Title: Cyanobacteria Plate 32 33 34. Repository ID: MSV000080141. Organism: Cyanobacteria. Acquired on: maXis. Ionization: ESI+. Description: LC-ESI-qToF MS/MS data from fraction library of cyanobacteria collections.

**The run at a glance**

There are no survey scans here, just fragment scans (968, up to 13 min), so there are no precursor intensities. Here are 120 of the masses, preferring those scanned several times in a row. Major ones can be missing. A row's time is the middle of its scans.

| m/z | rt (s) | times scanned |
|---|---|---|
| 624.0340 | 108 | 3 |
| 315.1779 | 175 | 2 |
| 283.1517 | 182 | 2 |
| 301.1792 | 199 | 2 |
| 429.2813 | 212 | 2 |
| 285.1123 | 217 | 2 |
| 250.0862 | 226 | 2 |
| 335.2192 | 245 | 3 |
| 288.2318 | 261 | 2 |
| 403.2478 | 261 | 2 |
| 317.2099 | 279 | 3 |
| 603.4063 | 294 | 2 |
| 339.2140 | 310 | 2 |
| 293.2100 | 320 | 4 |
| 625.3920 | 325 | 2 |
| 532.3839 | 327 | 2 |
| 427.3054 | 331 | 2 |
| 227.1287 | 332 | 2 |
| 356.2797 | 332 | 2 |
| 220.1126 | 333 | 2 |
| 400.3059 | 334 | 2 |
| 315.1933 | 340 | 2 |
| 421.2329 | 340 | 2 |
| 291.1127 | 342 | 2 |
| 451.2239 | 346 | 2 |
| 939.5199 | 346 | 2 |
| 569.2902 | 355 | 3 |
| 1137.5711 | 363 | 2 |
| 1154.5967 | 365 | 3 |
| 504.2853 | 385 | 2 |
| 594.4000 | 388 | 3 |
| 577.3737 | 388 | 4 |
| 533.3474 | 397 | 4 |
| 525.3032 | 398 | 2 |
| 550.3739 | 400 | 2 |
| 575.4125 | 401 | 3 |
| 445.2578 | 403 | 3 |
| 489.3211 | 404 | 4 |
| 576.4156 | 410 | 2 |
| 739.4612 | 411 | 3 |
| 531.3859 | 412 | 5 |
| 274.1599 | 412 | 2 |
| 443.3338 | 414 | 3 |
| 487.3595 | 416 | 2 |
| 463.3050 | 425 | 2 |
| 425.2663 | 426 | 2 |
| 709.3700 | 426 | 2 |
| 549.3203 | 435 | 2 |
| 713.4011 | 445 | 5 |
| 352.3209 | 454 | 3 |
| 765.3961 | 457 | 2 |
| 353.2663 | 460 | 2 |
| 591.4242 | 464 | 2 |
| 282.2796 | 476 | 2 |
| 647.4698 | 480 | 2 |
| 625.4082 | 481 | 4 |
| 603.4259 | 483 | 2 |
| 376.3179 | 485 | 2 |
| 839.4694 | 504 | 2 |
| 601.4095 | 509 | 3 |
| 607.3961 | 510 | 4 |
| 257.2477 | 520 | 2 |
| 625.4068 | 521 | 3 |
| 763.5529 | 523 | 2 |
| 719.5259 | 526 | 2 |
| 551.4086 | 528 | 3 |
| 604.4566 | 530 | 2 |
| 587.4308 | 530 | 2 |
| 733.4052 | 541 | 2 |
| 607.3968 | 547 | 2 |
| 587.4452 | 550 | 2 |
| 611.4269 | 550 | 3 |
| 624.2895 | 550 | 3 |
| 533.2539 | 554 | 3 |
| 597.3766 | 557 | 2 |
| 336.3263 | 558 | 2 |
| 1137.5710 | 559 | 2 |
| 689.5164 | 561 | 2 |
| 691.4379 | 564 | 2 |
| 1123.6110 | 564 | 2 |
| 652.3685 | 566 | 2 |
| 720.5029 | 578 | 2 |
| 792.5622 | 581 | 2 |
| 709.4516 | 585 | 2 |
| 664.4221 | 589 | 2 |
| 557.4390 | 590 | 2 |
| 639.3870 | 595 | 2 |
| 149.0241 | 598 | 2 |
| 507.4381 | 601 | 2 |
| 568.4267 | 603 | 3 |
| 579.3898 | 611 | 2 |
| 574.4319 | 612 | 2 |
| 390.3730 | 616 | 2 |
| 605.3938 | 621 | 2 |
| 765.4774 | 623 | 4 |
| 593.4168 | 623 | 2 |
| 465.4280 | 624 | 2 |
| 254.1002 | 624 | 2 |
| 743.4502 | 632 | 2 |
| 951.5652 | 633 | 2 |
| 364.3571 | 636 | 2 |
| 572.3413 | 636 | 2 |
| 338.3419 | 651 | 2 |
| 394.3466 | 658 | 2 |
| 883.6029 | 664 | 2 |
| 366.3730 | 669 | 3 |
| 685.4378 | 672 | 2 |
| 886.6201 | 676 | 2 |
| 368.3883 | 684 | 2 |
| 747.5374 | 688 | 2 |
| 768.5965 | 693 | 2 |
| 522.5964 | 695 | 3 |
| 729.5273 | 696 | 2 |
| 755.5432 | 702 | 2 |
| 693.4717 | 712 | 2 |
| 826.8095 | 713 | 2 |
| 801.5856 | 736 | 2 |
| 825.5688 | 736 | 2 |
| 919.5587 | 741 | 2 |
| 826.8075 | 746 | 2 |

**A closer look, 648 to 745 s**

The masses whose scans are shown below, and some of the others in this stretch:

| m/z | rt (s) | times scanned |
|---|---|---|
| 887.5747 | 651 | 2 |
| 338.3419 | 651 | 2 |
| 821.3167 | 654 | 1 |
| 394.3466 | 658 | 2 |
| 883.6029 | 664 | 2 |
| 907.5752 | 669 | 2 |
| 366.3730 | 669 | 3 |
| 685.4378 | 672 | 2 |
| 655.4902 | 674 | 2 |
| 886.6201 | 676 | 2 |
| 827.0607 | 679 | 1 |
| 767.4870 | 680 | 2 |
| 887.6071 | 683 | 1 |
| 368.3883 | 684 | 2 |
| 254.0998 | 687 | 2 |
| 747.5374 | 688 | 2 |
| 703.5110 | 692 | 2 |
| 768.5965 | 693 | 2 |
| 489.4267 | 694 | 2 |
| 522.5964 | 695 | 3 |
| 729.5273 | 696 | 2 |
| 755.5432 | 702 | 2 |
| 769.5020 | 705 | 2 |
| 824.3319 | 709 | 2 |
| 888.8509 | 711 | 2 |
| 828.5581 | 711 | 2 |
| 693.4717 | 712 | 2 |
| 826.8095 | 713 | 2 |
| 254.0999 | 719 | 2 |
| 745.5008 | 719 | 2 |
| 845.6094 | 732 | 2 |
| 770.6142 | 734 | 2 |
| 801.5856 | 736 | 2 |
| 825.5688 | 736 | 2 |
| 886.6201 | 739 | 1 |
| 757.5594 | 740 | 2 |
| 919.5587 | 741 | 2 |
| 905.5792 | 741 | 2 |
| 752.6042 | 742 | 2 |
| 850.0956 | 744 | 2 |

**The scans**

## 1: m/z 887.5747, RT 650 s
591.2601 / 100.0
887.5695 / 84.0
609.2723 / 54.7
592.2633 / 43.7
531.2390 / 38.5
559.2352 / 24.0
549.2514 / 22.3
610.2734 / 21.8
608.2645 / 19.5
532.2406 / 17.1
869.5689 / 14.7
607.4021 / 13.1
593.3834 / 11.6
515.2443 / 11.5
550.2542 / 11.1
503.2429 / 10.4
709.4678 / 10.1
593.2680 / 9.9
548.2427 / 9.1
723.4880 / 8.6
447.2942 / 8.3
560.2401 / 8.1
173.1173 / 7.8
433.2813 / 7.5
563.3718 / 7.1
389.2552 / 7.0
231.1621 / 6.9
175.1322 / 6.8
Best ion formula, uncertain: C55H75N4O6+. This scan alone may not settle the call. (p = 0.63).
Candidates for C55H74N4O6 [M+H]+, with the chance of each: Bacteriochlorophyll B, CC=C1c2cc3[nH]c4c(c3C)C(=O)C(C(=O)OC)c4c3nc(cc4[nH]c(cc(n2)C1C)c(C(C)=O)c4C)C(C)C3CCC(=O)OCC=C(C)CCCC(C)CCCC(C)CCCC(C)C 0.13; none of these 0.87
Peak formulas, by exact mass: 173.1173: C9H17O3+; 175.1322: C9H19O3+; 389.2552: C21H33N4O3+; 433.2813: C23H37N4O4+; 447.2942: C24H39N4O4+; 531.2390: C33H31N4O3+; 548.2427: C35H34NO5+; 549.2514: C33H33N4O4+; 559.2352: C34H31N4O4+; 591.2601: C35H35N4O5+; 608.2645: C35H36N4O6+•; 609.2723: C35H37N4O6+; 887.5695: C55H75N4O6+ (precursor)

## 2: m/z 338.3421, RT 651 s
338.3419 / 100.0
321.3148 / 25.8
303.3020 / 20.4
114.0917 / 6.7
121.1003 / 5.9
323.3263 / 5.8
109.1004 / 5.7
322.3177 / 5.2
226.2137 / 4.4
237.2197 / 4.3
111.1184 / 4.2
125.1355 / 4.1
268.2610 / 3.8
Neutral losses: NH3 to 321.3148. Small ions: 114.0917 C6H12NO+, 109.1004 C8H13+.

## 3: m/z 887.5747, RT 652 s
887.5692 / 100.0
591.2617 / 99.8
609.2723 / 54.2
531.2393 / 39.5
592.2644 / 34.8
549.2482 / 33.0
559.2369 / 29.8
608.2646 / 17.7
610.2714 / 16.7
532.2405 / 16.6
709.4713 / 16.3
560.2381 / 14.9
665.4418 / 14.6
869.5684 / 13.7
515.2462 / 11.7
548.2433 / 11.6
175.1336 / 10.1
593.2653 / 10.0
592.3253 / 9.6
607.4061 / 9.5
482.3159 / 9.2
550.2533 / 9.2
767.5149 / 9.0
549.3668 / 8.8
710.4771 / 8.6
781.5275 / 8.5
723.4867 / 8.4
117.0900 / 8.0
Best ion formula, uncertain: C55H75N4O6+. This scan alone may not settle the call. (p = 0.58).
Candidates for C55H74N4O6 [M+H]+, with the chance of each: Bacteriochlorophyll B, CC=C1c2cc3[nH]c4c(c3C)C(=O)C(C(=O)OC)c4c3nc(cc4[nH]c(cc(n2)C1C)c(C(C)=O)c4C)C(C)C3CCC(=O)OCC=C(C)CCCC(C)CCCC(C)CCCC(C)C 0.13; none of these 0.87
Peak formulas, by exact mass: 117.0900: C6H13O2+; 175.1336: C9H19O3+; 482.3159: C32H40N3O+; 515.2462: C33H31N4O2+; 531.2393: C33H31N4O3+; 548.2433: C35H34NO5+; 549.2482: C33H33N4O4+; 559.2369: C34H31N4O4+; 560.2381: C34H32N4O4+•; 591.2617: C35H35N4O5+; 608.2646: C35H36N4O6+•; 609.2723: C35H37N4O6+; 710.4771: C46H64NO5+ (loss of C9H11N3O); 887.5692: C55H75N4O6+ (precursor)

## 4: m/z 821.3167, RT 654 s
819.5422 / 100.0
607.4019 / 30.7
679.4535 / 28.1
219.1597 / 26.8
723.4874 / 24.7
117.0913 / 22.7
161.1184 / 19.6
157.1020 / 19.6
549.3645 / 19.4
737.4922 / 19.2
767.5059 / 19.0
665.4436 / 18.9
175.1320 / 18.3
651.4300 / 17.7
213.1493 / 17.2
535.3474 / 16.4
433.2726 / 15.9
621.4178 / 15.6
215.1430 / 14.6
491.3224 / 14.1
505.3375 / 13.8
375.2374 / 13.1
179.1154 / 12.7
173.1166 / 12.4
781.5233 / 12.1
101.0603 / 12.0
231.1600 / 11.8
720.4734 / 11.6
Small ions: 157.1020 C12H13+, 117.0913 C6H13O2+, 101.0603 C5H9O2+.

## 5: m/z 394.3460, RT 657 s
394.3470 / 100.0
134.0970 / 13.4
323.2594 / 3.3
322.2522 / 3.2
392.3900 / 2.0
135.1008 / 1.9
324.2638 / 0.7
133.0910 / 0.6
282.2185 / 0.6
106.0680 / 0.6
[M+H]+ of C28H43N; best candidate, uncertain: DODPA, CC(C)(C)CC(C)(C)c1ccc(Nc2ccc(C(C)(C)CC(C)(C)C)cc2)cc1. (p = 0.70). Class: Benzene and substituted derivatives.
Candidates for C28H43N [M+H]+, with the chance of each: DODPA, CC(C)(C)CC(C)(C)c1ccc(Nc2ccc(C(C)(C)CC(C)(C)C)cc2)cc1 0.70; CCCCCC(C)(C)c1ccc(Nc2ccc(C(C)(C)CCCCC)cc2)cc1 0.12; CCC(C)(C)C(C)(C)c1ccc(Nc2ccc(C(C)(C)C(C)(C)CC)cc2)cc1 0.04; none of these 0.14
Peak formulas, by exact mass: 134.0970: C9H12N+; 322.2522: C23H32N+ (loss of C5H12); 323.2594: C23H33N+•; 394.3470: C28H44N+ (precursor)

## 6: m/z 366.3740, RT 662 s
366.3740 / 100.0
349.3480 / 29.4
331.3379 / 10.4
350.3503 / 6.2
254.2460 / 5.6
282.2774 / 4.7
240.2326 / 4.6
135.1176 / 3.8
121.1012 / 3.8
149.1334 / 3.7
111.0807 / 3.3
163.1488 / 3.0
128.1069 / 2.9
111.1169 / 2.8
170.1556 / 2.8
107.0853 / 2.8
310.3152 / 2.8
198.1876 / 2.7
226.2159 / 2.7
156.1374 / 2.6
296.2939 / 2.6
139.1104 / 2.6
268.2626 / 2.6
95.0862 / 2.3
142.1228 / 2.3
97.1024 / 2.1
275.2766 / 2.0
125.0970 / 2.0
Ion C24H48NO+, likely [M+H]+ of C24H47NO; structure open. (p = 0.79).
Peak formulas, by exact mass: 95.0862: C7H11+; 107.0853: C8H11+; 111.0807: C7H11O+; 111.1169: C8H15+; 121.1012: C9H13+; 125.0970: C8H13O+; 128.1069: C7H14NO+; 135.1176: C10H15+; 142.1228: C8H16NO+; 149.1334: C11H17+; 156.1374: C9H18NO+; 163.1488: C12H19+; 226.2159: C14H28NO+ (loss of C10H20); 240.2326: C15H30NO+ (loss of C9H18); 254.2460: C16H32NO+ (loss of C8H16); 268.2626: C17H34NO+ (loss of C7H14); 282.2774: C18H36NO+ (loss of C6H12); 296.2939: C19H38NO+ (loss of C5H10); 331.3379: C24H43+ (loss of H2O + NH3); 349.3480: C24H45O+ (loss of NH3); 366.3740: C24H48NO+ (precursor)

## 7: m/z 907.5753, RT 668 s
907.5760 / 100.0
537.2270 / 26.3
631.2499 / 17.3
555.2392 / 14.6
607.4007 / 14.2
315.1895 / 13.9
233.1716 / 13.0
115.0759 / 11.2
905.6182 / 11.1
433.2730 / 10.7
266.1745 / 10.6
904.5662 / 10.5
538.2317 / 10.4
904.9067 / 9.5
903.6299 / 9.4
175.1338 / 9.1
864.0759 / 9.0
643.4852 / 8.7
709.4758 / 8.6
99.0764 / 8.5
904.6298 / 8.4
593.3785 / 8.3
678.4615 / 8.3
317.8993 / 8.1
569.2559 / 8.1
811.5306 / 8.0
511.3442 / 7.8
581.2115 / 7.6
Small ions: 115.0759 C6H11O2+.

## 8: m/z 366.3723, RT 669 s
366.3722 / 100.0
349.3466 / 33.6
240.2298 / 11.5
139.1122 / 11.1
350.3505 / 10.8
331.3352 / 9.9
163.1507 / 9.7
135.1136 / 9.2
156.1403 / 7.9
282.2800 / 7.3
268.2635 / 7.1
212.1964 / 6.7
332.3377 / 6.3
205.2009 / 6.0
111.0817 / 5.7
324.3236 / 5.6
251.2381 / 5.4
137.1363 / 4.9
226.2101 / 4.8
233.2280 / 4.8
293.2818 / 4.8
Likely the lipid FA 24:1 amide (C24H47NO, [M+H]+).

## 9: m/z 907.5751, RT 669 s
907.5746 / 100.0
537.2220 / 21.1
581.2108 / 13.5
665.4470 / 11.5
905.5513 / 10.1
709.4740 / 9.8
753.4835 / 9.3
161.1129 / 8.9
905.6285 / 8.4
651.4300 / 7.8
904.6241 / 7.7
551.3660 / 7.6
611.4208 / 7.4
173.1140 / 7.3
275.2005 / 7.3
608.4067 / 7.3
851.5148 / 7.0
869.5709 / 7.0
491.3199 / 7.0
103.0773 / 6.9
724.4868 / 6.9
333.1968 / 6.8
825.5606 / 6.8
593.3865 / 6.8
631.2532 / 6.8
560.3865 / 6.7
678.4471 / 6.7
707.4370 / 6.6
Neutral losses: C4H8 to 851.5148.

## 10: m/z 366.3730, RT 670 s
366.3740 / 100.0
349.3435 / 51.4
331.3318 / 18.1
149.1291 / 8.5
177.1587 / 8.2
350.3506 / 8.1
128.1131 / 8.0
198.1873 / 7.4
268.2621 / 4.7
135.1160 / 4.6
Composition C24H48NO+; not identified further. This scan alone may not settle the call.

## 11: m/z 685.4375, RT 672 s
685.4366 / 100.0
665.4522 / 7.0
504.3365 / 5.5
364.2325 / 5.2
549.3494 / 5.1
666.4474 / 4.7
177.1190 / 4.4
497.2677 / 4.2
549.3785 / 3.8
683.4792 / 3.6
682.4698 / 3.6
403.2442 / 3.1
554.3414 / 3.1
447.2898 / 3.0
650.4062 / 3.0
Best ion formula, uncertain: C42H63NaO4P+. Another ion of the same compound would help confirm this.

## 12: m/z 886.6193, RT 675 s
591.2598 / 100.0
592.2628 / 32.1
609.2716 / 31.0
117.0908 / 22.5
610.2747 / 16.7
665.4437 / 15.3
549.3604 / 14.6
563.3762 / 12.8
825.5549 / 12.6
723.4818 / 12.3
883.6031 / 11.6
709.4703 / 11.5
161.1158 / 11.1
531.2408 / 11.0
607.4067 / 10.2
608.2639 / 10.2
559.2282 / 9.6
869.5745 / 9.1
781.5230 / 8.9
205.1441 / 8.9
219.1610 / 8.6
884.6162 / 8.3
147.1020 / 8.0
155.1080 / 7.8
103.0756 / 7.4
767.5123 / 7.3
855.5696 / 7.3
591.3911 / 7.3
Small ions: 147.1020 C7H15O3+, 103.0756 C5H11O2+.

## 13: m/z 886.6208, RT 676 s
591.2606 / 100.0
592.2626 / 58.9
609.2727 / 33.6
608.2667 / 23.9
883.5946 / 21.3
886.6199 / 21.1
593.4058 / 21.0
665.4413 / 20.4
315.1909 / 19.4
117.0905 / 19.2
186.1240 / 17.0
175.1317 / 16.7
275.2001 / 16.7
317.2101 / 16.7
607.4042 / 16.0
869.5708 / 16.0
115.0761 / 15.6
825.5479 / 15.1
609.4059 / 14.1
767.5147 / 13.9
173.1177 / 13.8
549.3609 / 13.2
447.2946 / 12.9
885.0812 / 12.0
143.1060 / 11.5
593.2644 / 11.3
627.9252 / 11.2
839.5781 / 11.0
Small ions: 173.1177 C9H17O3+, 115.0761 C6H11O2+.

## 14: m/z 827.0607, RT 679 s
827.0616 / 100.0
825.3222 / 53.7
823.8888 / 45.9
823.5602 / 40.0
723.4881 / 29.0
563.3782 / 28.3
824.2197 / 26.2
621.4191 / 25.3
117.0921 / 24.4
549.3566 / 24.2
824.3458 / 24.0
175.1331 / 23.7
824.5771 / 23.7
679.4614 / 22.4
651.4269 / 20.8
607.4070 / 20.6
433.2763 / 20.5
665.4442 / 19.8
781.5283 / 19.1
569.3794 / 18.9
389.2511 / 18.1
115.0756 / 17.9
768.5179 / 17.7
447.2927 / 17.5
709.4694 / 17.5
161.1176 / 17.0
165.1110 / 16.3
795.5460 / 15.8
Small ions: 161.1176 C8H17O3+, 117.0921 C6H13O2+.

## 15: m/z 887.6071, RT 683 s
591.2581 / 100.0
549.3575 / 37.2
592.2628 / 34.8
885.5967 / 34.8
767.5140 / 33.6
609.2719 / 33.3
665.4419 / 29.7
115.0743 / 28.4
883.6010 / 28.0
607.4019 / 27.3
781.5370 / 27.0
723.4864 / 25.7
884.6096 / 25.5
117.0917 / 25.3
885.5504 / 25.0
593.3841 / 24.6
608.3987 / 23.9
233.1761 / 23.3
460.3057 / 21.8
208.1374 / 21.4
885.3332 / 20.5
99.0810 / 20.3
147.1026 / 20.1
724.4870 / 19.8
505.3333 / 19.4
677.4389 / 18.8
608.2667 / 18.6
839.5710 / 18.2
Small ions: 117.0917 C6H13O2+, 99.0810 C6H11O+.

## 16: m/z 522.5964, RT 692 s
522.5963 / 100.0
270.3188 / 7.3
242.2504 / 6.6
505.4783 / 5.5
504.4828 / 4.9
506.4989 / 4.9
Best ion formula, uncertain: C36H76N+.

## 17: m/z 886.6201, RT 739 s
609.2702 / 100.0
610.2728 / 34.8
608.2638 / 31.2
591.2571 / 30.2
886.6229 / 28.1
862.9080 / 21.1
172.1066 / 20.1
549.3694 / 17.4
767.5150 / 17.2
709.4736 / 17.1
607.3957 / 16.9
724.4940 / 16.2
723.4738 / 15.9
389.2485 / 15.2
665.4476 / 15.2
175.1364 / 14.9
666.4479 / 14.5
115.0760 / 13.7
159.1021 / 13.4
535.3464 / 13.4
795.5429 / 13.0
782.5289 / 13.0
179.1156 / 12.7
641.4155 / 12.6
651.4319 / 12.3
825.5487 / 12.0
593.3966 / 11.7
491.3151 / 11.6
Small ions: 159.1021 C8H15O3+, 115.0760 C6H11O2+.

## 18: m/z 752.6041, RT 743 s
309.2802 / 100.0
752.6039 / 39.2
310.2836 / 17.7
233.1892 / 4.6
Ion C44H82NO8+, likely [M+NH4]+ of C44H78O8; structure open. (p = 0.92). Class: Benzene and substituted derivatives.
Candidates for C44H78O8 [M+NH4]+, with the chance of each: CCCCCCCCC=CCCCCCCCC(=O)OCCOCCOCCOCCOCCOCCOc1ccc(CCCCCCCC)cc1 (in silico) 0.20; none of these 0.80
Peak formulas, by exact mass: 233.1892: C16H25O+; 309.2802: C20H37O2+; 752.6039: C44H82NO8+ (precursor)

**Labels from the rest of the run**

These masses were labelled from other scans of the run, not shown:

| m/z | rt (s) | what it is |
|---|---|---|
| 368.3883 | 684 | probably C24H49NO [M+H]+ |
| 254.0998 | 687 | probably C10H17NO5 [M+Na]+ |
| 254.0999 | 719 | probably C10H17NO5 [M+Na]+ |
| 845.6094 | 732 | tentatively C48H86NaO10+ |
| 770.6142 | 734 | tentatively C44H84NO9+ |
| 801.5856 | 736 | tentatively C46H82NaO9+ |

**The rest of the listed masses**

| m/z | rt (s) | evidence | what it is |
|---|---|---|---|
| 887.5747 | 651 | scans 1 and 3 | tentatively C55H75N4O6+ |
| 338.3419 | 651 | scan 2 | unassigned |
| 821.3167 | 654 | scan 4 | unassigned |
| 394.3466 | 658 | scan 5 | tentatively DODPA, C28H43N [M+H]+, usually a lab contaminant |
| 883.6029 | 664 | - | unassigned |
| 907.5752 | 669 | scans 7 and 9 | unassigned |
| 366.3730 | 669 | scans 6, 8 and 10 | likely FA 24:1 amide, C24H47NO [M+H]+, usually a lab contaminant |
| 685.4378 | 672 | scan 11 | tentatively C42H63NaO4P+ |
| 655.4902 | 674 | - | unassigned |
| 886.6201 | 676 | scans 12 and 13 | unassigned |
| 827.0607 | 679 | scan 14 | unassigned |
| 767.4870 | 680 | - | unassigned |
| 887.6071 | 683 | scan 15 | unassigned |
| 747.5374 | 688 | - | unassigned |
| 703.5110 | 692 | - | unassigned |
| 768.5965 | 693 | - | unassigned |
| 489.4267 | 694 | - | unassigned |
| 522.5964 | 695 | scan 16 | tentatively C36H76N+ |
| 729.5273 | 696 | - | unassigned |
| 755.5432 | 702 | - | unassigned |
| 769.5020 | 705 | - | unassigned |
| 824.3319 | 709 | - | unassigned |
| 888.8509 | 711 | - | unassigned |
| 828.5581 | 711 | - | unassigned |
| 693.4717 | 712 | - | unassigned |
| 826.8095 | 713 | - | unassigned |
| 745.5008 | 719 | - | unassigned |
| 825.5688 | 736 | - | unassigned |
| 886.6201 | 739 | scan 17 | unassigned |
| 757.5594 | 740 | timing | probably [M+Na]+ of the molecule that gives 752.6042 (C44H78O8) |
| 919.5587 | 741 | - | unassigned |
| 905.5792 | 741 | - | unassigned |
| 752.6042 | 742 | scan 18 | probably C44H78O8 [M+NH4]+ |
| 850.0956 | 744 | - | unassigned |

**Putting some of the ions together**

- At 742 s, 2 masses probably come from one molecule, C44H78O8: 752.6042 [M+NH4]+ and 757.5594 [M+Na]+.